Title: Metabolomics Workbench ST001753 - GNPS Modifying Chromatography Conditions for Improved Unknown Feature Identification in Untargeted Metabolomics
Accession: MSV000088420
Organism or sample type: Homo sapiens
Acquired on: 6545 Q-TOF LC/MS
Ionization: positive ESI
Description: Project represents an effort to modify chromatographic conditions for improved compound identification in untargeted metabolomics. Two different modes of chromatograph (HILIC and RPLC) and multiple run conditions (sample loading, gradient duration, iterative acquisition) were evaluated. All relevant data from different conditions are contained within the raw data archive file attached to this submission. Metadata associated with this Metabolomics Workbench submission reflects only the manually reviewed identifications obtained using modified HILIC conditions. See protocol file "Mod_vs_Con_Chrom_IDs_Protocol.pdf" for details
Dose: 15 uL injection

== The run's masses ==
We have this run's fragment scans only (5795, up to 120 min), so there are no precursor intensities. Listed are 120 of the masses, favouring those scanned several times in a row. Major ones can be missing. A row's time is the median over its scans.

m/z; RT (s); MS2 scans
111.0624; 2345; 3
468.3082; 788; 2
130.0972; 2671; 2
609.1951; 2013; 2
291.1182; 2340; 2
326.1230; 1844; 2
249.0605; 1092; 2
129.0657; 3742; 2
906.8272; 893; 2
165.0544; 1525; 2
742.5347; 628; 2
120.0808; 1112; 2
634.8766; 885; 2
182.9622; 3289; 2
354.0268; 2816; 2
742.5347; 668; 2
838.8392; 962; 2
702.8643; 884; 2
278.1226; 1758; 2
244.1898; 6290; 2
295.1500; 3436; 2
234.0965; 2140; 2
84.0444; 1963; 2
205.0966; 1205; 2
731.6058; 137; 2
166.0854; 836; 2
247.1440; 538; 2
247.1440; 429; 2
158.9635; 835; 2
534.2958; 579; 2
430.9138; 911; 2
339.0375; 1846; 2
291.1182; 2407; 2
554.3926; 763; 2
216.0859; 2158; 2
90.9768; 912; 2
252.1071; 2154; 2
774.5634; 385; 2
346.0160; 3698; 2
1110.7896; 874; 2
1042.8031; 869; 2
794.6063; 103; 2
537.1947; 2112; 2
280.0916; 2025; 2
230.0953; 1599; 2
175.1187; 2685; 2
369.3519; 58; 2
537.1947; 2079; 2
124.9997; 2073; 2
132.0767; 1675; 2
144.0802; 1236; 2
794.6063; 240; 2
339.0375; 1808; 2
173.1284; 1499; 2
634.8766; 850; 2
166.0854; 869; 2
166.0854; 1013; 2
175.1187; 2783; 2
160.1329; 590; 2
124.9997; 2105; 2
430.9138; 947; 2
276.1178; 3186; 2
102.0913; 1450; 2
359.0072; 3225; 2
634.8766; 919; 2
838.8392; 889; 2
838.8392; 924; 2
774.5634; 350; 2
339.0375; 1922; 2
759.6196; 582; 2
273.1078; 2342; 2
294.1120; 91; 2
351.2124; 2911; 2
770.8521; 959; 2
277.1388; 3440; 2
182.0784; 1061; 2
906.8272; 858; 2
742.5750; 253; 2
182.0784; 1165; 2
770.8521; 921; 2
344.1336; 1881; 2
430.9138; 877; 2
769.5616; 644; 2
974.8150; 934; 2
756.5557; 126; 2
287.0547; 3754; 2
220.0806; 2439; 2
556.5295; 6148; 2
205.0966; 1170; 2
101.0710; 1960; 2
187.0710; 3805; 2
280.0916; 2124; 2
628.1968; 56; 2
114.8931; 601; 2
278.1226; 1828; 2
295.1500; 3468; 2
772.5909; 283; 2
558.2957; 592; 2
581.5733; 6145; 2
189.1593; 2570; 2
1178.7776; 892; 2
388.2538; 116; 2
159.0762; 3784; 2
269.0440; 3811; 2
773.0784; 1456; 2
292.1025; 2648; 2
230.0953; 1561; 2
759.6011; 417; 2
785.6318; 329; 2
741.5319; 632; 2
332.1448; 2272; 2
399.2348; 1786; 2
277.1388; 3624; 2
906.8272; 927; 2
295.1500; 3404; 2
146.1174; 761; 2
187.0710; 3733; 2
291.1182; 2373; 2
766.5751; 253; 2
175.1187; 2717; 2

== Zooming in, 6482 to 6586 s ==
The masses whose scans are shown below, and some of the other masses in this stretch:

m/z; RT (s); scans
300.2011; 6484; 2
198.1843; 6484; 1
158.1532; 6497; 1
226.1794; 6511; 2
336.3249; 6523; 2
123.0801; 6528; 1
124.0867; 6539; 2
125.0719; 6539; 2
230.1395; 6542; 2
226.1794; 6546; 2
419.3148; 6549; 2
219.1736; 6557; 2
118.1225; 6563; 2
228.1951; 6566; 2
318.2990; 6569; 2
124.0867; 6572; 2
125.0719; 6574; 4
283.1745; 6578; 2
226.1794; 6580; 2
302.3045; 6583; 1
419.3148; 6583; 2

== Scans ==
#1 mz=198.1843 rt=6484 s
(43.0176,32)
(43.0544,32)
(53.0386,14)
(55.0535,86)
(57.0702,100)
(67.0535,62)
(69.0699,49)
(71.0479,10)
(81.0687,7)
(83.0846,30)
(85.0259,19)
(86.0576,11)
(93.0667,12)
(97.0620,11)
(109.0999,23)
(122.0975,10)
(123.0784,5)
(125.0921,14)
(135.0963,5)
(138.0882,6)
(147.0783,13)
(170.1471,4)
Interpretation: The ion is C12H24NO+. Estimated probability 0.97.
Peak assignments: 83.0846 = C6H11+; 81.0687 = C6H9+; 69.0699 = C5H9+; 67.0535 = C5H7+; 57.0702 = C4H9+; 55.0535 = C4H7+; 53.0386 = C4H5+; 43.0544 = C3H7+; 43.0176 = C2H3O+

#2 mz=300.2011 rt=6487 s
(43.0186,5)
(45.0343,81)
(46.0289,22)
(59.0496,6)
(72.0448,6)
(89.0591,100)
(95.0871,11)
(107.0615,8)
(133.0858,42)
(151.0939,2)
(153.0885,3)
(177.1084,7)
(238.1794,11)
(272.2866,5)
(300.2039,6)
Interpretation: The ion is C12H30NO7+. Estimated probability 0.91.
Peak assignments: 300.2039 = C12H30NO7+ (precursor); 133.0858 = C6H13O3+; 89.0591 = C4H9O2+; 59.0496 = C3H7O+; 45.0343 = C2H5O+; 43.0186 = C2H3O+

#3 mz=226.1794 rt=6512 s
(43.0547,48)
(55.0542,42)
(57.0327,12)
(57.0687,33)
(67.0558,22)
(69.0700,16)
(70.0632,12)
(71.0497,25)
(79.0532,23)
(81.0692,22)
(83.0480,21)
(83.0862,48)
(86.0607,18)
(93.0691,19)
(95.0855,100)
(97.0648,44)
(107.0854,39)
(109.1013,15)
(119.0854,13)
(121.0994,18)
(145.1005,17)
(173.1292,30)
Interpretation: The ion is C13H24NO2+. This scan alone may not settle the call. Estimated probability 0.98.
Peak assignments: 145.1005 = C11H13+; 119.0854 = C9H11+; 109.1013 = C8H13+; 107.0854 = C8H11+; 97.0648 = C6H9O+; 95.0855 = C7H11+; 93.0691 = C7H9+; 86.0607 = C4H8NO+; 83.0862 = C6H11+; 81.0692 = C6H9+; 79.0532 = C6H7+; 71.0497 = C4H7O+; 69.0700 = C5H9+; 57.0327 = C3H5O+; 55.0542 = C4H7+; 43.0547 = C3H7+

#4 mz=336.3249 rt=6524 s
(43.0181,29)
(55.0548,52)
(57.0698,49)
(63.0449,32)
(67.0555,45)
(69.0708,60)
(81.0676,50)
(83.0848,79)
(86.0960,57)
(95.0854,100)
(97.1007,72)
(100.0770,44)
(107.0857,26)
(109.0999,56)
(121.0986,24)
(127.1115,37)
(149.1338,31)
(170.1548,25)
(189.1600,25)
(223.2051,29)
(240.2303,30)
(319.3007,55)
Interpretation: The ion is C22H42NO+. Estimated probability 0.90.
Peak assignments: 319.3007 = C22H39O+ loss of NH3; 223.2051 = C15H27O+; 170.1548 = C10H20NO+; 127.1115 = C8H15O+; 107.0857 = C8H11+; 97.1007 = C7H13+; 95.0854 = C7H11+; 86.0960 = C5H12N+; 83.0848 = C6H11+; 69.0708 = C5H9+; 57.0698 = C4H9+; 55.0548 = C4H7+; 43.0181 = C2H3O+

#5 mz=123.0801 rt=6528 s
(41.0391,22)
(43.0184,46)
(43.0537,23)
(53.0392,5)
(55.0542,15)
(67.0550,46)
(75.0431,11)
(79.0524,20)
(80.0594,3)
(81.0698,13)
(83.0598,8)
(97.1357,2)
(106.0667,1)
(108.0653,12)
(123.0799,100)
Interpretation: The ion is C8H11O+. Estimated probability 1.00.
Peak assignments: 123.0799 = C8H11O+ (precursor); 81.0698 = C6H9+ loss of C2H2O; 67.0550 = C5H7+ loss of C3H4O; 55.0542 = C4H7+ loss of C4H4O; 53.0392 = C4H5+ loss of C4H6O; 43.0537 = C3H7+ loss of C5H4O; 43.0184 = C2H3O+ loss of C6H8; 41.0391 = C3H5+ loss of C5H6O

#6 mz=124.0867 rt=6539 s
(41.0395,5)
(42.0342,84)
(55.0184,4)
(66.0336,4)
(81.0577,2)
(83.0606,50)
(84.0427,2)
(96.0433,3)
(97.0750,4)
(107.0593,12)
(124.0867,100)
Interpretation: The ion is C6H10N3+. Possibly formed in the source. Estimated probability 0.98.
Peak assignments: 124.0867 = C6H10N3+ (precursor); 107.0593 = C6H7N2+ loss of NH3; 97.0750 = C5H9N2+ loss of HCN; 83.0606 = C4H7N2+ loss of C2H3N; 66.0336 = C4H4N+ loss of C2H6N2; 42.0342 = C2H4N+ loss of C4H6N2; 41.0395 = C3H5+ loss of C3H5N3

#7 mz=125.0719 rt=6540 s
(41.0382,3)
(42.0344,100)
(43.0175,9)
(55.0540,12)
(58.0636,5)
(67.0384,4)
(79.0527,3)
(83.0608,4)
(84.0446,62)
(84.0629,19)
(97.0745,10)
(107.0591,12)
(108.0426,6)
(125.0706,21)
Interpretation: The ion is C6H9N2O+. Estimated probability 0.91.
Peak assignments: 125.0706 = C6H9N2O+ (precursor); 84.0446 = C4H6NO+ loss of C2H3N; 83.0608 = C4H7N2+ loss of C2H2O; 55.0540 = C4H7+ loss of C2H2N2O; 43.0175 = C2H3O+ loss of C4H6N2; 42.0344 = C2H4N+ loss of C4H5NO

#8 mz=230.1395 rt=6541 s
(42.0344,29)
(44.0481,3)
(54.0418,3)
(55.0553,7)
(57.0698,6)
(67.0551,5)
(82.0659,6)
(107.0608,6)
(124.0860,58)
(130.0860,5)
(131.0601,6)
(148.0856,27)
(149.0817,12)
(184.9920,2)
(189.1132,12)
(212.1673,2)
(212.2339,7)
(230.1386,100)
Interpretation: The ion is C12H16N5+. Estimated probability 0.94. Class: Diazines.
Peak assignments: 230.1386 = C12H16N5+ (precursor); 189.1132 = C10H13N4+ loss of C2H3N; 149.0817 = C7H9N4+ loss of C5H7N; 131.0601 = C8H7N2+ loss of C4H9N3; 124.0860 = C6H10N3+; 107.0608 = C6H7N2+; 82.0659 = C5H8N+; 67.0551 = C5H7+; 57.0698 = C4H9+; 55.0553 = C4H7+; 42.0344 = C2H4N+

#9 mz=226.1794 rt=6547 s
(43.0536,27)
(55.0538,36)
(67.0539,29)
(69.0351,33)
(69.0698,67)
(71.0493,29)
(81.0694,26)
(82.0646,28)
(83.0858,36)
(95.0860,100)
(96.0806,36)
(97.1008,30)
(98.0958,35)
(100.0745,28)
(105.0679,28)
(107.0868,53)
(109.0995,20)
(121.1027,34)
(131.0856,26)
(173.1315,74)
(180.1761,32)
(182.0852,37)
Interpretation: Best ion formula, uncertain: C13H24NO2+. Estimated probability 0.83.
Peak assignments: 173.1315 = C13H17+ loss of 2 H2O + NH3; 131.0856 = C10H11+; 98.0958 = C6H12N+; 97.1008 = C7H13+; 96.0806 = C6H10N+; 95.0860 = C7H11+; 83.0858 = C6H11+; 82.0646 = C5H8N+; 81.0694 = C6H9+; 71.0493 = C4H7O+; 69.0698 = C5H9+; 67.0539 = C5H7+; 55.0538 = C4H7+; 43.0536 = C3H7+

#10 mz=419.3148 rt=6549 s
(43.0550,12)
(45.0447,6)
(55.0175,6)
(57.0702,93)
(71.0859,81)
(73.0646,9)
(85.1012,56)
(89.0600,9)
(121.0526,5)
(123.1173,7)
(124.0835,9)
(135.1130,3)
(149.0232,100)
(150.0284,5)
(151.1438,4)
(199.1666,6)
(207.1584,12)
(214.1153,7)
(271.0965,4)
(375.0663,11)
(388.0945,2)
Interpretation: C26H42O4, seen as [M+H]+. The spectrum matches Bis(3,5,5-trimethylhexyl) phthalate, CC(CCOC(=O)c1ccccc1C(=O)OCCC(C)CC(C)(C)C)CC(C)(C)C (MSI level 2). The isomer Diisononyl phthalate (CC(C)CCCCCCOC(=O)c1ccccc1C(=O)OCCCCCCC(C)C) fits about as well.
Peak assignments: 149.0232 = C8H5O3+; 85.1012 = C6H13+; 71.0859 = C5H11+; 57.0702 = C4H9+; 43.0550 = C3H7+

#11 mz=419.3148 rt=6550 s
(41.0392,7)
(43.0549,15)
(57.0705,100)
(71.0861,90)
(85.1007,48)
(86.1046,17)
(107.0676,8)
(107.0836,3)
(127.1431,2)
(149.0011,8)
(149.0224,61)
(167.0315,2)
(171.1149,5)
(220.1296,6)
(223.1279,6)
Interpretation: Level 2: Bis(3,5,5-trimethylhexyl) phthalate | C26H42O4 | [M+H]+ | CC(CCOC(=O)c1ccccc1C(=O)OCCC(C)CC(C)(C)C)CC(C)(C)C Alternative with the same formula: Diisononyl phthalate (CC(C)CCCCCCOC(=O)c1ccccc1C(=O)OCCCCCCC(C)C).
Peak assignments: 149.0224 = C8H5O3+; 85.1007 = C6H13+; 71.0861 = C5H11+; 57.0705 = C4H9+; 43.0549 = C3H7+

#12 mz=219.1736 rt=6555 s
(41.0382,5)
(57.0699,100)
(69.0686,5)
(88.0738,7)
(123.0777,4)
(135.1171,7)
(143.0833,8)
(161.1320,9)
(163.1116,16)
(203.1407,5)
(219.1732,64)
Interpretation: Likely formula C15H22O ([M+H]+, ion C15H23O+). Estimated probability 0.91.
Possible structures (probability): 18% 3,5-Di-tert-butylbenzaldehyde, CC(C)(C)c1cc(C=O)cc(C(C)(C)C)c1 as [M+H]+; 8% 3,5-Di-tert-butyl-4-hydroxybenzyl alcohol, CC(C)(C)c1cc(CO)cc(C(C)(C)C)c1O as [M+H-H2O]+; 74% something else
Peak assignments: 219.1732 = C15H23O+ (precursor); 163.1116 = C11H15O+ loss of C4H8; 161.1320 = C12H17+ loss of C3H6O; 135.1171 = C10H15+ loss of C5H8O; 57.0699 = C4H9+; 41.0382 = C3H5+

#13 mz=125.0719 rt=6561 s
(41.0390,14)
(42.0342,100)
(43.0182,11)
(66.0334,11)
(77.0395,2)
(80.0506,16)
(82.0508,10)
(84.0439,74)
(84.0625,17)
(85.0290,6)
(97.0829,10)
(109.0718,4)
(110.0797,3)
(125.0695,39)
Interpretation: The ion is C6H9N2O+. Estimated probability 0.91.
Peak assignments: 125.0695 = C6H9N2O+ (precursor); 84.0439 = C4H6NO+ loss of C2H3N; 66.0334 = C4H4N+ loss of C2H5NO; 43.0182 = C2H3O+ loss of C4H6N2; 42.0342 = C2H4N+ loss of C4H5NO; 41.0390 = C3H5+ loss of C3H4N2O

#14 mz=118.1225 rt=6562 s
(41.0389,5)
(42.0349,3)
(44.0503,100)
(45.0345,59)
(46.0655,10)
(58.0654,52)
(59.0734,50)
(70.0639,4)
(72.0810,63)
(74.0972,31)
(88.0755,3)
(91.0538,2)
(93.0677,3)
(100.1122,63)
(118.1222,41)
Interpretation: Neutral formula C6H15NO ([M+H]+); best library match N,N-Diethylethanolamine, SMILES CCN(CC)CCO. Stereochemistry is not determined. (Organonitrogen compounds).
Peak assignments: 118.1222 = C6H16NO+ (precursor); 100.1122 = C6H14N+ loss of H2O; 74.0972 = C4H12N+ loss of C2H4O; 72.0810 = C4H10N+ loss of C2H6O; 58.0654 = C3H8N+ loss of C3H8O; 46.0655 = C2H8N+ loss of C4H8O; 45.0345 = C2H5O+ loss of C4H11N; 44.0503 = C2H6N+ loss of C4H10O

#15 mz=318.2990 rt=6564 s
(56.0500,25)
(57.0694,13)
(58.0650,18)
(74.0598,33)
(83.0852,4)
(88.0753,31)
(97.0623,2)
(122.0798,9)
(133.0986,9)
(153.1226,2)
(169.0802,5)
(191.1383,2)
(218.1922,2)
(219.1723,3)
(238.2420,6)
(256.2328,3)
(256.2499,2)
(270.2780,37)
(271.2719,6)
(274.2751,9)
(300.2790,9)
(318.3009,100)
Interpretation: The ion is C18H40NO3+. Estimated probability 0.93.
Peak assignments: 318.3009 = C18H40NO3+ (precursor); 274.2751 = C16H36NO2+ loss of C2H4O; 270.2780 = C17H36NO+ loss of CH4O2; 88.0753 = C4H10NO+; 83.0852 = C6H11+; 74.0598 = C3H8NO+; 58.0650 = C3H8N+; 57.0694 = C4H9+; 56.0500 = C3H6N+

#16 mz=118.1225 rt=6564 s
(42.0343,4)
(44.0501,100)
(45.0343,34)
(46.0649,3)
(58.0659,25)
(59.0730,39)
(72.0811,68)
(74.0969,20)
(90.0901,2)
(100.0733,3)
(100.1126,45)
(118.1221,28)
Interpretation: [M+H]+, C6H15NO, CCN(CC)CCO, N,N-Diethylethanolamine [level 2]. Belongs to Organonitrogen compounds.
Peak assignments: 118.1221 = C6H16NO+ (precursor); 100.1126 = C6H14N+ loss of H2O; 74.0969 = C4H12N+ loss of C2H4O; 72.0811 = C4H10N+ loss of C2H6O; 58.0659 = C3H8N+ loss of C3H8O; 46.0649 = C2H8N+ loss of C4H8O; 45.0343 = C2H5O+ loss of C4H11N; 44.0501 = C2H6N+ loss of C4H10O

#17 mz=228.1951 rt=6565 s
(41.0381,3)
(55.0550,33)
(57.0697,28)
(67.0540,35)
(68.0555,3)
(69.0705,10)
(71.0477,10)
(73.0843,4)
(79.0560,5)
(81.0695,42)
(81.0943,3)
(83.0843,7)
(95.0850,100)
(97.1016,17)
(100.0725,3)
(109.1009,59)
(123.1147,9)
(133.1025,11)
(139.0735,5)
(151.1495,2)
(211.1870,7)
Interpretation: The ion is C13H26NO2+. Estimated probability 1.00.
Peak assignments: 109.1009 = C8H13+; 97.1016 = C7H13+; 95.0850 = C7H11+; 81.0695 = C6H9+; 69.0705 = C5H9+; 67.0540 = C5H7+; 57.0697 = C4H9+; 55.0550 = C4H7+

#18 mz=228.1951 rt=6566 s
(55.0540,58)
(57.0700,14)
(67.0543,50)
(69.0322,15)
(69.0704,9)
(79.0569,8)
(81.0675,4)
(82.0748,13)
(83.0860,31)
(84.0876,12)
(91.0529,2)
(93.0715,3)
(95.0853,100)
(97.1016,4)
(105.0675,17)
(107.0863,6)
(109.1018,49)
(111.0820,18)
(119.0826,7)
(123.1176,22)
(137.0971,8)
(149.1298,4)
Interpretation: The ion is C13H26NO2+. Estimated probability 1.00.
Peak assignments: 123.1176 = C9H15+; 109.1018 = C8H13+; 107.0863 = C8H11+; 97.1016 = C7H13+; 95.0853 = C7H11+; 83.0860 = C6H11+; 69.0704 = C5H9+; 67.0543 = C5H7+; 57.0700 = C4H9+; 55.0540 = C4H7+

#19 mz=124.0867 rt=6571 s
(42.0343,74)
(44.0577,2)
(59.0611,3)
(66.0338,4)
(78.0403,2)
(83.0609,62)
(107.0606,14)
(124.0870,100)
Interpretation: The ion is C6H10N3+. Estimated probability 1.00.
Peak assignments: 124.0870 = C6H10N3+ (precursor); 107.0606 = C6H7N2+ loss of NH3; 83.0609 = C4H7N2+ loss of C2H3N; 66.0338 = C4H4N+ loss of C2H6N2; 59.0611 = C2H7N2+ loss of C4H3N; 42.0343 = C2H4N+ loss of C4H6N2

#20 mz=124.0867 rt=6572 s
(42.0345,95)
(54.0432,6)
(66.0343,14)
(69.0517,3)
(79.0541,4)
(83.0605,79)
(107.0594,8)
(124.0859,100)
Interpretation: The ion is C6H10N3+. Estimated probability 1.00.
Peak assignments: 124.0859 = C6H10N3+ (precursor); 107.0594 = C6H7N2+ loss of NH3; 83.0605 = C4H7N2+ loss of C2H3N; 66.0343 = C4H4N+ loss of C2H6N2; 42.0345 = C2H4N+ loss of C4H6N2

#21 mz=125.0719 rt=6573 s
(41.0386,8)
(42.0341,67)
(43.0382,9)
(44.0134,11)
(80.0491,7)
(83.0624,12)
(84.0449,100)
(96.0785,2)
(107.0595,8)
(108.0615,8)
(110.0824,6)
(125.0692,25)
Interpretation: The ion is C6H9N2O+. Estimated probability 0.91.
Peak assignments: 107.0595 = C6H7N2+ loss of H2O; 84.0449 = C4H6NO+ loss of C2H3N; 80.0491 = C5H6N+ loss of CH3NO; 44.0134 = CH2NO+ loss of C5H7N; 42.0341 = C2H4N+ loss of C4H5NO; 41.0386 = C3H5+ loss of C3H4N2O

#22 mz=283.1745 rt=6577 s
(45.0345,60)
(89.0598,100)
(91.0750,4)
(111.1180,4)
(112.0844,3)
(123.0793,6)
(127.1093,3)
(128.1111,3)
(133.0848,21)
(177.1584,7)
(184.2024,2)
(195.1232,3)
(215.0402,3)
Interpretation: Hexaethylene glycol, OCCOCCOCCOCCOCCOCCO or a close isomer (C12H26O7, [M+H]+). Estimated probability 0.92. Class: Organooxygen compounds.
Possible structures for C12H26O7 [M+H]+ (probability): 46% Hexaethylene glycol, OCCOCCOCCOCCOCCOCCO; 54% something else
Peak assignments: 133.0848 = C6H13O3+; 91.0750 = C4H11O2+; 89.0598 = C4H9O2+; 45.0345 = C2H5O+

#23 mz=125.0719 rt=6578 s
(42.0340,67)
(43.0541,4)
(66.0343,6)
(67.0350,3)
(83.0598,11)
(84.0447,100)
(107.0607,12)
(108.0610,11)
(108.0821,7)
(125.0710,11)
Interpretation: The ion is C6H9N2O+. Estimated probability 0.91.
Peak assignments: 125.0710 = C6H9N2O+ (precursor); 107.0607 = C6H7N2+ loss of H2O; 84.0447 = C4H6NO+ loss of C2H3N; 83.0598 = C4H7N2+ loss of C2H2O; 66.0343 = C4H4N+ loss of C2H5NO; 42.0340 = C2H4N+ loss of C4H5NO

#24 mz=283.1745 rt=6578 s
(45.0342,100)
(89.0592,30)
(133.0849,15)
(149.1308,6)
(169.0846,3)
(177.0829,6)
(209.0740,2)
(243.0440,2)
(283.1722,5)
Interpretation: Hexaethylene glycol, OCCOCCOCCOCCOCCOCCO or a close isomer (C12H26O7, [M+H]+). Estimated probability 0.94. Class: Organooxygen compounds.
Possible structures for C12H26O7 [M+H]+ (probability): 48% Hexaethylene glycol, OCCOCCOCCOCCOCCOCCO; 52% something else
Peak assignments: 283.1722 = C12H27O7+ (precursor); 133.0849 = C6H13O3+; 89.0592 = C4H9O2+; 45.0342 = C2H5O+

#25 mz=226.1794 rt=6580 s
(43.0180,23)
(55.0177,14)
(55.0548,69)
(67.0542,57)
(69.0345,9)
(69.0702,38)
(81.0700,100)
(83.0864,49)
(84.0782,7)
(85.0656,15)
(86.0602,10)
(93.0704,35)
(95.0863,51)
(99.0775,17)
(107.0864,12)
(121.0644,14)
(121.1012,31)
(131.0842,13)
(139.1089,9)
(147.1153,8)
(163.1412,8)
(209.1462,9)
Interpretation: The ion is C13H24NO2+. Estimated probability 1.00.
Peak assignments: 121.1012 = C9H13+; 121.0644 = C8H9O+; 107.0864 = C8H11+; 95.0863 = C7H11+; 93.0704 = C7H9+; 86.0602 = C4H8NO+; 85.0656 = C5H9O+; 83.0864 = C6H11+; 81.0700 = C6H9+; 69.0702 = C5H9+; 69.0345 = C4H5O+; 67.0542 = C5H7+; 55.0548 = C4H7+; 55.0177 = C3H3O+; 43.0180 = C2H3O+

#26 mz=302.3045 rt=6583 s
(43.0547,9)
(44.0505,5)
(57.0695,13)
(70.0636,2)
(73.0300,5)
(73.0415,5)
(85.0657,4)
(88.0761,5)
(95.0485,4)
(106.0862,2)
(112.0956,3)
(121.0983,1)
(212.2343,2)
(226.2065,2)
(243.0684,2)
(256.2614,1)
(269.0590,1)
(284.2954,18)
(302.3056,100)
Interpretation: The ion is C18H40NO2+. Estimated probability 1.00.
Possible structures (probability): 20% 2,2'-(Tetradecylimino)diethanol, CCCCCCCCCCCCCCN(CCO)CCO as [M+H]+; 4% stearic acid, CCCCCCCCCCCCCCCCCC(=O)O as [M+NH4]+; 76% something else
Peak assignments: 302.3056 = C18H40NO2+ (precursor); 284.2954 = C18H38NO+ loss of H2O; 106.0862 = C4H12NO2+; 88.0761 = C4H10NO+; 85.0657 = C5H9O+; 57.0695 = C4H9+; 44.0505 = C2H6N+; 43.0547 = C3H7+

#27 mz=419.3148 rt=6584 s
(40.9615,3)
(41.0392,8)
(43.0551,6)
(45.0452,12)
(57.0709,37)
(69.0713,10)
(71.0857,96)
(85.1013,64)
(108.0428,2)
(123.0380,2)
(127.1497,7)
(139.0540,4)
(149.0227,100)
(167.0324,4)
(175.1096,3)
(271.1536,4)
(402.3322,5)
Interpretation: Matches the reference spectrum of Bis(3,5,5-trimethylhexyl) phthalate. Formula C26H42O4, ion [M+H]+, structure CC(C)(C)CC(C)CCOC(=O)c1ccccc1C(=O)OCCC(C)CC(C)(C)C. The spectrum does not separate it from Maxacalcitol (C=C1C(=CC=C2CCCC3(C)C2CCC3C(C)OCCC(C)(C)O)CC(O)CC1O).
Peak assignments: 149.0227 = C8H5O3+; 85.1013 = C6H13+; 71.0857 = C5H11+; 57.0709 = C4H9+; 43.0551 = C3H7+

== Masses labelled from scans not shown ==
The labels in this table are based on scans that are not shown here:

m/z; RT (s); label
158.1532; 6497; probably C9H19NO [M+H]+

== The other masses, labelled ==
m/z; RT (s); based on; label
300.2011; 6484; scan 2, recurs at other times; C12H30NO7+ (perhaps background, or a peak's tail)
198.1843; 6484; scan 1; C12H24NO+
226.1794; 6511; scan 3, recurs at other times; probably C13H24NO2+ (perhaps background, or a peak's tail)
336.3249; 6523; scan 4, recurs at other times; C22H42NO+ (perhaps background, or a peak's tail)
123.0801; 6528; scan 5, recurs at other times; C8H11O+ (perhaps background, or a peak's tail)
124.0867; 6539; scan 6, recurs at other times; C6H10N3+ (perhaps background, or a peak's tail)
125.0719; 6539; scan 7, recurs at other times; C6H9N2O+ (perhaps background, or a peak's tail)
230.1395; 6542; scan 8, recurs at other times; C12H16N5+ (perhaps background, or a peak's tail)
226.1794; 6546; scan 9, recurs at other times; tentatively C13H24NO2+ (perhaps background, or a peak's tail)
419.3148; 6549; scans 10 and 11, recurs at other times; putatively Bis(3,5,5-trimethylhexyl) phthalate or an isomer, C26H42O4 [M+H]+, usually a lab contaminant (perhaps background, or a peak's tail)
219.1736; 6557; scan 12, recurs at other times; probably C15H22O [M+H]+ (perhaps background, or a peak's tail)
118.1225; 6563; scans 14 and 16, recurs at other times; putatively N,N-Diethylethanolamine, C6H15NO [M+H]+, usually a lab contaminant (perhaps background, or a peak's tail)
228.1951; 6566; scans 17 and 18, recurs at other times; C13H26NO2+ (perhaps background, or a peak's tail)
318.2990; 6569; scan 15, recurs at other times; C18H40NO3+ (perhaps background, or a peak's tail)
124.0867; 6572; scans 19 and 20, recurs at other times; C6H10N3+ (perhaps background, or a peak's tail)
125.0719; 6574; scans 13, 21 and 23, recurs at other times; C6H9N2O+ (perhaps background, or a peak's tail)
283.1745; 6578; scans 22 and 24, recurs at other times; Hexaethylene glycol or an isomer, C12H26O7 [M+H]+, usually a lab contaminant (perhaps background, or a peak's tail)
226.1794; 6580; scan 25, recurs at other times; C13H24NO2+ (perhaps background, or a peak's tail)
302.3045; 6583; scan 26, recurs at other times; C18H40NO2+ (perhaps background, or a peak's tail)
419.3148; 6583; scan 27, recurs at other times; putatively Bis(3,5,5-trimethylhexyl) phthalate or an isomer, C26H42O4 [M+H]+, usually a lab contaminant (perhaps background, or a peak's tail)